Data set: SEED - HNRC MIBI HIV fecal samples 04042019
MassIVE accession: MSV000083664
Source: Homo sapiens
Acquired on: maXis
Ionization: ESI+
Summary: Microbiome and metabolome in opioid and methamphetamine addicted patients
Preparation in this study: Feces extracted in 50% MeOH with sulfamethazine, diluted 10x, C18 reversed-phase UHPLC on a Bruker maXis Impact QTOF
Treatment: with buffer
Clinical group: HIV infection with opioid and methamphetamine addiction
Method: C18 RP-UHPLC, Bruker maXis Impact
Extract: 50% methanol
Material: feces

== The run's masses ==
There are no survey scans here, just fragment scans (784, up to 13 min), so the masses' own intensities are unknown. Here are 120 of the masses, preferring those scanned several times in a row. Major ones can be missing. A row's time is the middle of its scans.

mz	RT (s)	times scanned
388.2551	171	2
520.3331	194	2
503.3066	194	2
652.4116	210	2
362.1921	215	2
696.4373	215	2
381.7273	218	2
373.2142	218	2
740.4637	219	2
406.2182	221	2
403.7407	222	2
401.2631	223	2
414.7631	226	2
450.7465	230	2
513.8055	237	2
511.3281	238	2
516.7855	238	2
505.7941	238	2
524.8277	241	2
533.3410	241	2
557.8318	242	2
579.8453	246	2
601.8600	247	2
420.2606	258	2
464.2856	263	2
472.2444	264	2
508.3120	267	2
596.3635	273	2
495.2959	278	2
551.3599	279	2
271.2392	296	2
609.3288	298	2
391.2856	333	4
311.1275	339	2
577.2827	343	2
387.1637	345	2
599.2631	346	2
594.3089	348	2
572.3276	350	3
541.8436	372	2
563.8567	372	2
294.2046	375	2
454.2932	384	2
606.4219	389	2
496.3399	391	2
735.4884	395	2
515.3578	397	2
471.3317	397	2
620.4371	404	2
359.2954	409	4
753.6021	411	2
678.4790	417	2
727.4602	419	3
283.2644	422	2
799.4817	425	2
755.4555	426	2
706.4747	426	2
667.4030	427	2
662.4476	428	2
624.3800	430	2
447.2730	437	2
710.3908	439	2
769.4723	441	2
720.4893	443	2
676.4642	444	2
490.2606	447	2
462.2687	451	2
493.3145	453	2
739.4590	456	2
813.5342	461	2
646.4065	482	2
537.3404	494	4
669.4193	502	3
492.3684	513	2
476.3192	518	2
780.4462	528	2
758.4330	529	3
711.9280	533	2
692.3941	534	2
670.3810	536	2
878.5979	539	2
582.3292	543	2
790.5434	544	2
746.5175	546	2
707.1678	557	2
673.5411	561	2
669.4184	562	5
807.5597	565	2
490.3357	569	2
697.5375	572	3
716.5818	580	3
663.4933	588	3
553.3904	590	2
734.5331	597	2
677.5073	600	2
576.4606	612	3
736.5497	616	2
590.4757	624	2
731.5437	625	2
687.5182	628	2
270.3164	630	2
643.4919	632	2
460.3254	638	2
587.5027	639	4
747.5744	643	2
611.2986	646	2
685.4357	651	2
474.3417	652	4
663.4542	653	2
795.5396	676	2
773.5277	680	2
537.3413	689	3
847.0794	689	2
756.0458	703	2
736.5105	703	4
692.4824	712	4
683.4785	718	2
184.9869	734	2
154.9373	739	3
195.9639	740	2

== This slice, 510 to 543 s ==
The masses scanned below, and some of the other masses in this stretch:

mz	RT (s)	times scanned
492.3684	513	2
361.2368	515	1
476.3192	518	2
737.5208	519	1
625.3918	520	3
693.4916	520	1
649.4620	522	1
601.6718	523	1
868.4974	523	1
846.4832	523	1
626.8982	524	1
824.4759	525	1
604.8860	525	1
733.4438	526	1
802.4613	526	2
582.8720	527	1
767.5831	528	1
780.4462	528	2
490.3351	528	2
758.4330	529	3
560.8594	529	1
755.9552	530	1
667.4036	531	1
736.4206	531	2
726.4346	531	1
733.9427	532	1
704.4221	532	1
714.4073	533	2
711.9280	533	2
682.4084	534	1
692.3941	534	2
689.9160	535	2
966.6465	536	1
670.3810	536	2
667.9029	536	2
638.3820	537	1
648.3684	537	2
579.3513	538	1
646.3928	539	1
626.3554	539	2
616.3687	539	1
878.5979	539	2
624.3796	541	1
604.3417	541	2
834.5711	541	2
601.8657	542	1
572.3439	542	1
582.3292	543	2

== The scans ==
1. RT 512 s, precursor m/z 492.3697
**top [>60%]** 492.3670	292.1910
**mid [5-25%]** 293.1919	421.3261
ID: C27H51NNaO5+; most likely C27H51NO5 as [M+Na]+. No structure assigned. Another ion of the same compound would help confirm this.
Peak assignments:
292.1910 = C15H27NNaO3+
492.3670 = C27H51NNaO5+ (precursor)

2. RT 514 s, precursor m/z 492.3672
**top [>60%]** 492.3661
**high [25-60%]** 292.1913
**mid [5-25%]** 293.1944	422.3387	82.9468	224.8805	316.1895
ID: C27H51NNaO5+; most likely C27H51NO5 as [M+Na]+. No structure assigned. A better scan would help confirm this.
Peak assignments:
292.1913 = C15H27NNaO3+
492.3661 = C27H51NNaO5+ (precursor)

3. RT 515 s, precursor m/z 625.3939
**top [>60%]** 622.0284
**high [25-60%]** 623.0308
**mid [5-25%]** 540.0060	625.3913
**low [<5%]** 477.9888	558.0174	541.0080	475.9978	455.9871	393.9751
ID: Best ion formula, uncertain: C34H57O10+. The call may need more than this one scan. Some main peaks are unassigned, so the spectrum may be mixed.

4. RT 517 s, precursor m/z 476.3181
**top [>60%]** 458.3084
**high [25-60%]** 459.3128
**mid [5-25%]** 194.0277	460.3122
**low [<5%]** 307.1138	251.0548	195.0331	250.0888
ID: Best ion formula, uncertain: C28H46NO3S+.

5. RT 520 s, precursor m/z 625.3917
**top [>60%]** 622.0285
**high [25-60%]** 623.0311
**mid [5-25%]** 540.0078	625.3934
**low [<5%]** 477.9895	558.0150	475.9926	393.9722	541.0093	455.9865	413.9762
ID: Best ion formula, uncertain: C32H58NaO10+. Another ion of the same compound would help confirm this. Some main peaks are unassigned, so the spectrum may be mixed.

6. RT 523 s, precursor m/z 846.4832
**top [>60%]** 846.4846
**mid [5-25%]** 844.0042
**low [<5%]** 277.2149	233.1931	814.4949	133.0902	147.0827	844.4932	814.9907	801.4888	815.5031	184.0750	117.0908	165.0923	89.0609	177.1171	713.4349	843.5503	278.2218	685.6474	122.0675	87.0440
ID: Low-mass fragments fit 89.0609 C4H9O2+, 87.0440 C4H7O2+. Often a marker: 89.0609 (polyethylene glycol unit); isomers are possible.

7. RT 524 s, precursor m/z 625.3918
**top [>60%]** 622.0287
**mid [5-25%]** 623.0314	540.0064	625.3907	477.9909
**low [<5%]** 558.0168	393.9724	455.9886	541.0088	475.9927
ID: Best ion formula, uncertain: C32H58NaO10+. Another ion of the same compound would help confirm this. Some main peaks are unassigned, so the spectrum may be mixed.

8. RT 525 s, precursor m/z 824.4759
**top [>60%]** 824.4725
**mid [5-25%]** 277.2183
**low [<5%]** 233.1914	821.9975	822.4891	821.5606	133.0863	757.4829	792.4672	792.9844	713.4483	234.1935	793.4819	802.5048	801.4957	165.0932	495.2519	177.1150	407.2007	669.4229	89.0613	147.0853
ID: Low-mass fragments fit 165.0932 C10H13O2+, 89.0613 C4H9O2+. Often a marker: 89.0613 (polyethylene glycol unit); isomers are possible.

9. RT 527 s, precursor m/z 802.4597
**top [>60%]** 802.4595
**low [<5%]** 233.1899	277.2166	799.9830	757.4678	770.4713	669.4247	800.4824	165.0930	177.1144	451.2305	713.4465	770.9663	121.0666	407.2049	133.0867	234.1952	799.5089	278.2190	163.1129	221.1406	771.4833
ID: Low-mass fragments fit 165.0930 C10H13O2+, 121.0666 C8H9O+.

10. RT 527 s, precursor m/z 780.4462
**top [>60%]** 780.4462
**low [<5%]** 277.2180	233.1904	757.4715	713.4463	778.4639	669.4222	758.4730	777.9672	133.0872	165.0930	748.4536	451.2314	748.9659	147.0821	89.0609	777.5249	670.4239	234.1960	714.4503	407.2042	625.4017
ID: Low-mass fragments fit 89.0609 C4H9O2+. Often a marker: 89.0609 (polyethylene glycol unit); isomers are possible.

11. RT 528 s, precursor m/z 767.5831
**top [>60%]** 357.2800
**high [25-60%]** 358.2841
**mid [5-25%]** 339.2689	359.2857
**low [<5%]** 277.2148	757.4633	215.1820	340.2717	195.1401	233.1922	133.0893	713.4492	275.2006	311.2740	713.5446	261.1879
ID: C48H79O7+; most likely C48H78O7 as [M+H]+. No structure assigned.
Candidates for C48H78O7 [M+H]+, with the chance of each:
0.12 CC(CCC(=O)OC1CCC2(C)C(C1)CC(O)C1C2CCC2(C)C(C(C)CCC(=O)O)CCC12)C1CCC2C3C(O)CC4CC(O)CCC4(C)C3CCC12C
0.08 CC(CCC(=O)OC1CCC2(C)C(CCC3C2CC(O)C2(C)C(C(C)CCC(=O)O)CCC32)C1)C1CCC2C3CCC4CC(O)CCC4(C)C3CC(O)C12C
0.03 CC(CCC(=O)O)C1CCC2C3C(O)CC4CC(OC(=O)CCC(C)C5CCC6C7CCC8CC(O)CCC8(C)C7CC(O)C56C)CCC4(C)C3CCC12C
0.03 CC(CCC(=O)OC1CCC2(C)C(C1)CC(O)C1C2CCC2(C)C(C(C)CCC(=O)O)CCC12)C1CCC2C3CC(O)C4CC(O)CCC4(C)C3CCC12C
0.03 CC(CCC(=O)OC1CC2CC(O)CCC2(C)C2CCC3(C)C(C(C)CCC(=O)O)CCC3C12)C1CCC2C3C(O)CC4CC(O)CCC4(C)C3CCC12C
0.71 something else
Peak assignments:
339.2689 = C24H35O+
357.2800 = C24H37O2+

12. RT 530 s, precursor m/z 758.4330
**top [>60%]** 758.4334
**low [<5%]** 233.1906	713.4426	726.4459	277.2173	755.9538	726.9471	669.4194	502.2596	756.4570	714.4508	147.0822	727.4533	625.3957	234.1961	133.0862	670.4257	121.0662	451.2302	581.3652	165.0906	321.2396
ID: Losses from the precursor: CO2 to 714.4508. Low-mass fragments fit 121.0662 C8H9O+.

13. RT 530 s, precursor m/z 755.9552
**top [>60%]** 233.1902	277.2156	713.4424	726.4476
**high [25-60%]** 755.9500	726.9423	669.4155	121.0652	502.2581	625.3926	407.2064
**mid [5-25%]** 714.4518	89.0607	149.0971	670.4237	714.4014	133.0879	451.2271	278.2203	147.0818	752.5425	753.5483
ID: Low-mass fragments fit 89.0607 C4H9O2+. Often a marker: 89.0607 (polyethylene glycol unit); isomers are possible.

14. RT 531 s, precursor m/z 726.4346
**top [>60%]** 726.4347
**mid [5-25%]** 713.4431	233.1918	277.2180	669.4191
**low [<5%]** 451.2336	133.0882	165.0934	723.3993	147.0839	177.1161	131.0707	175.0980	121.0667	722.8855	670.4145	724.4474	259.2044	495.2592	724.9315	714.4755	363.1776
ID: Low-mass fragments fit 121.0667 C8H9O+.

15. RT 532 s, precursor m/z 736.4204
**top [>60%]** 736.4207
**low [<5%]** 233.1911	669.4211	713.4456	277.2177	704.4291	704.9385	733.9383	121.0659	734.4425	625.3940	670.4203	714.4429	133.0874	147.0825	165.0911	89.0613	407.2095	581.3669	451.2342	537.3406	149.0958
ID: Low-mass fragments fit 121.0659 C8H9O+, 89.0613 C4H9O2+. Often a marker: 89.0613 (polyethylene glycol unit); isomers are possible.

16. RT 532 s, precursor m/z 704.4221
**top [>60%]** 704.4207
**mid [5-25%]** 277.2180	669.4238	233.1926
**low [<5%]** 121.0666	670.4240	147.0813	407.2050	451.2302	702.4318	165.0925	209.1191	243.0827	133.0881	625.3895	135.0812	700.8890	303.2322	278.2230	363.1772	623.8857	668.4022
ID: Losses from the precursor: 2 H2O to 668.4022. Low-mass fragments fit 121.0666 C8H9O+.

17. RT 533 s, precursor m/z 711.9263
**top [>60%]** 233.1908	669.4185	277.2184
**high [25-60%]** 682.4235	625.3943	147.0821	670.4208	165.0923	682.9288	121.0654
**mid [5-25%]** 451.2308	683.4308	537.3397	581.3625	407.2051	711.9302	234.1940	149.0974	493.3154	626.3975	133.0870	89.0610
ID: Low-mass fragments fit 149.0974 C10H13O+, 89.0610 C4H9O2+. Often a marker: 89.0610 (polyethylene glycol unit); isomers are possible.

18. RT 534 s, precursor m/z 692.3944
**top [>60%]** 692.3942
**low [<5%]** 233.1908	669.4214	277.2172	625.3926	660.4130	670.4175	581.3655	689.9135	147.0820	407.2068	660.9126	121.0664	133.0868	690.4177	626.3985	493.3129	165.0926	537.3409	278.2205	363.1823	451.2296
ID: Low-mass fragments fit 121.0664 C8H9O+.

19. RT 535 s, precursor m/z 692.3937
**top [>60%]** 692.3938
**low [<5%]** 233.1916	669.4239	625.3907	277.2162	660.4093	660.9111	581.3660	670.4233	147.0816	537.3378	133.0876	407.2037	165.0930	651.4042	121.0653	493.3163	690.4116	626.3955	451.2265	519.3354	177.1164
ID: Low-mass fragments fit 165.0930 C10H13O2+.

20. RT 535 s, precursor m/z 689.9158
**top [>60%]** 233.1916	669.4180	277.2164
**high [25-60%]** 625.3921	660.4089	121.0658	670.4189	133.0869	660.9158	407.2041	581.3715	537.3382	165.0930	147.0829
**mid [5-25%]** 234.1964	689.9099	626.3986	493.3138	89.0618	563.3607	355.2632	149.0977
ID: Low-mass fragments fit 165.0930 C10H13O2+, 149.0977 C10H13O+.

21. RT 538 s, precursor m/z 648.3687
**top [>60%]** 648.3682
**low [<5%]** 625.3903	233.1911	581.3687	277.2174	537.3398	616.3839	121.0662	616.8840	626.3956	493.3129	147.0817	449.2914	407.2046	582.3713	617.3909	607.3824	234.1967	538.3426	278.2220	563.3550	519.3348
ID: Low-mass fragments fit 121.0662 C8H9O+.

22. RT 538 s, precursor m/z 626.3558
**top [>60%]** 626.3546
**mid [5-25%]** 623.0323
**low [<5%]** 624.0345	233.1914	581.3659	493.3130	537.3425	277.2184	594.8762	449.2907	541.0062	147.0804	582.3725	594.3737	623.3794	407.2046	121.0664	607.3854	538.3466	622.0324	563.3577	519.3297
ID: Best ion formula, uncertain: C32H52NO11+. A better scan would help confirm this.

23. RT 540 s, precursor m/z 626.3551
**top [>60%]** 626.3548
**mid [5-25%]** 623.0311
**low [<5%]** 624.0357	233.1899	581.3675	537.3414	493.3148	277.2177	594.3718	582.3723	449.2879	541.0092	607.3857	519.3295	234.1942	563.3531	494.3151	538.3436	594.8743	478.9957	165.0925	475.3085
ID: Best ion formula, uncertain: C32H52NO11+. A better scan would help confirm this.

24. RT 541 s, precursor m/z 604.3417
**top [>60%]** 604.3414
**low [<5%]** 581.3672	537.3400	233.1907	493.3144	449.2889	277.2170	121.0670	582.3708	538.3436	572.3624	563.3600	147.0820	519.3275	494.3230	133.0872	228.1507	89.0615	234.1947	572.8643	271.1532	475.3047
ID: Unknown.

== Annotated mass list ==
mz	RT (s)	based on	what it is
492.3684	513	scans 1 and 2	probably C27H51NO5 [M+Na]+
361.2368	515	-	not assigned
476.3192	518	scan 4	tentatively C28H46NO3S+
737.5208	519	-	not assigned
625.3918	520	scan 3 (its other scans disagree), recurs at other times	tentatively C34H57O10+ (the spectrum may be mixed) (perhaps background, or a peak's tail)
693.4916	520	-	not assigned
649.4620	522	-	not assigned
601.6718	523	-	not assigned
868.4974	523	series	likely an ethoxylated polymer, in a series with steps of C2H4O
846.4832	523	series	likely an ethoxylated polymer, in a series with steps of C2H4O
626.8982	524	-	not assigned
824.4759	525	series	likely an ethoxylated polymer, in a series with steps of C2H4O
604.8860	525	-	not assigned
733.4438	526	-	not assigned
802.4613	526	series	likely an ethoxylated polymer, in a series with steps of C2H4O
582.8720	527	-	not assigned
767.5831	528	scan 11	probably C48H78O7 [M+H]+
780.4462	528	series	likely an ethoxylated polymer, in a series with steps of C2H4O
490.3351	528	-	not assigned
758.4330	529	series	likely an ethoxylated polymer, in a series with steps of C2H4O
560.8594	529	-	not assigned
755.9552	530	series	likely an ethoxylated polymer, in a series with steps of C2H4O
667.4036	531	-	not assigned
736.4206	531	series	likely an ethoxylated polymer, in a series with steps of C2H4O
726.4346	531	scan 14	not assigned
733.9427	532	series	likely an ethoxylated polymer, in a series with steps of C2H4O
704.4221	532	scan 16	not assigned
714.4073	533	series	likely an ethoxylated polymer, in a series with steps of C2H4O
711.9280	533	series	likely an ethoxylated polymer, in a series with steps of C2H4O
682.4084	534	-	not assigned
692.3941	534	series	likely an ethoxylated polymer, in a series with steps of C2H4O
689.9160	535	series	likely an ethoxylated polymer, in a series with steps of C2H4O
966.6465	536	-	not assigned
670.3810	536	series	likely an ethoxylated polymer, in a series with steps of C2H4O
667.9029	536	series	likely an ethoxylated polymer, in a series with steps of C2H4O
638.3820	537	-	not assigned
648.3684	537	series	likely an ethoxylated polymer, in a series with steps of C2H4O
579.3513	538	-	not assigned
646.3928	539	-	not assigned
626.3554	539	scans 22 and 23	tentatively C32H52NO11+, in a PEG-type series, so probably a contaminant
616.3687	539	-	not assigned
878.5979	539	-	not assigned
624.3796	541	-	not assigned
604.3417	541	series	likely an ethoxylated polymer, in a series with steps of C2H4O
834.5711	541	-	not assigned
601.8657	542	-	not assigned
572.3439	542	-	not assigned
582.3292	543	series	likely an ethoxylated polymer, in a series with steps of C2H4O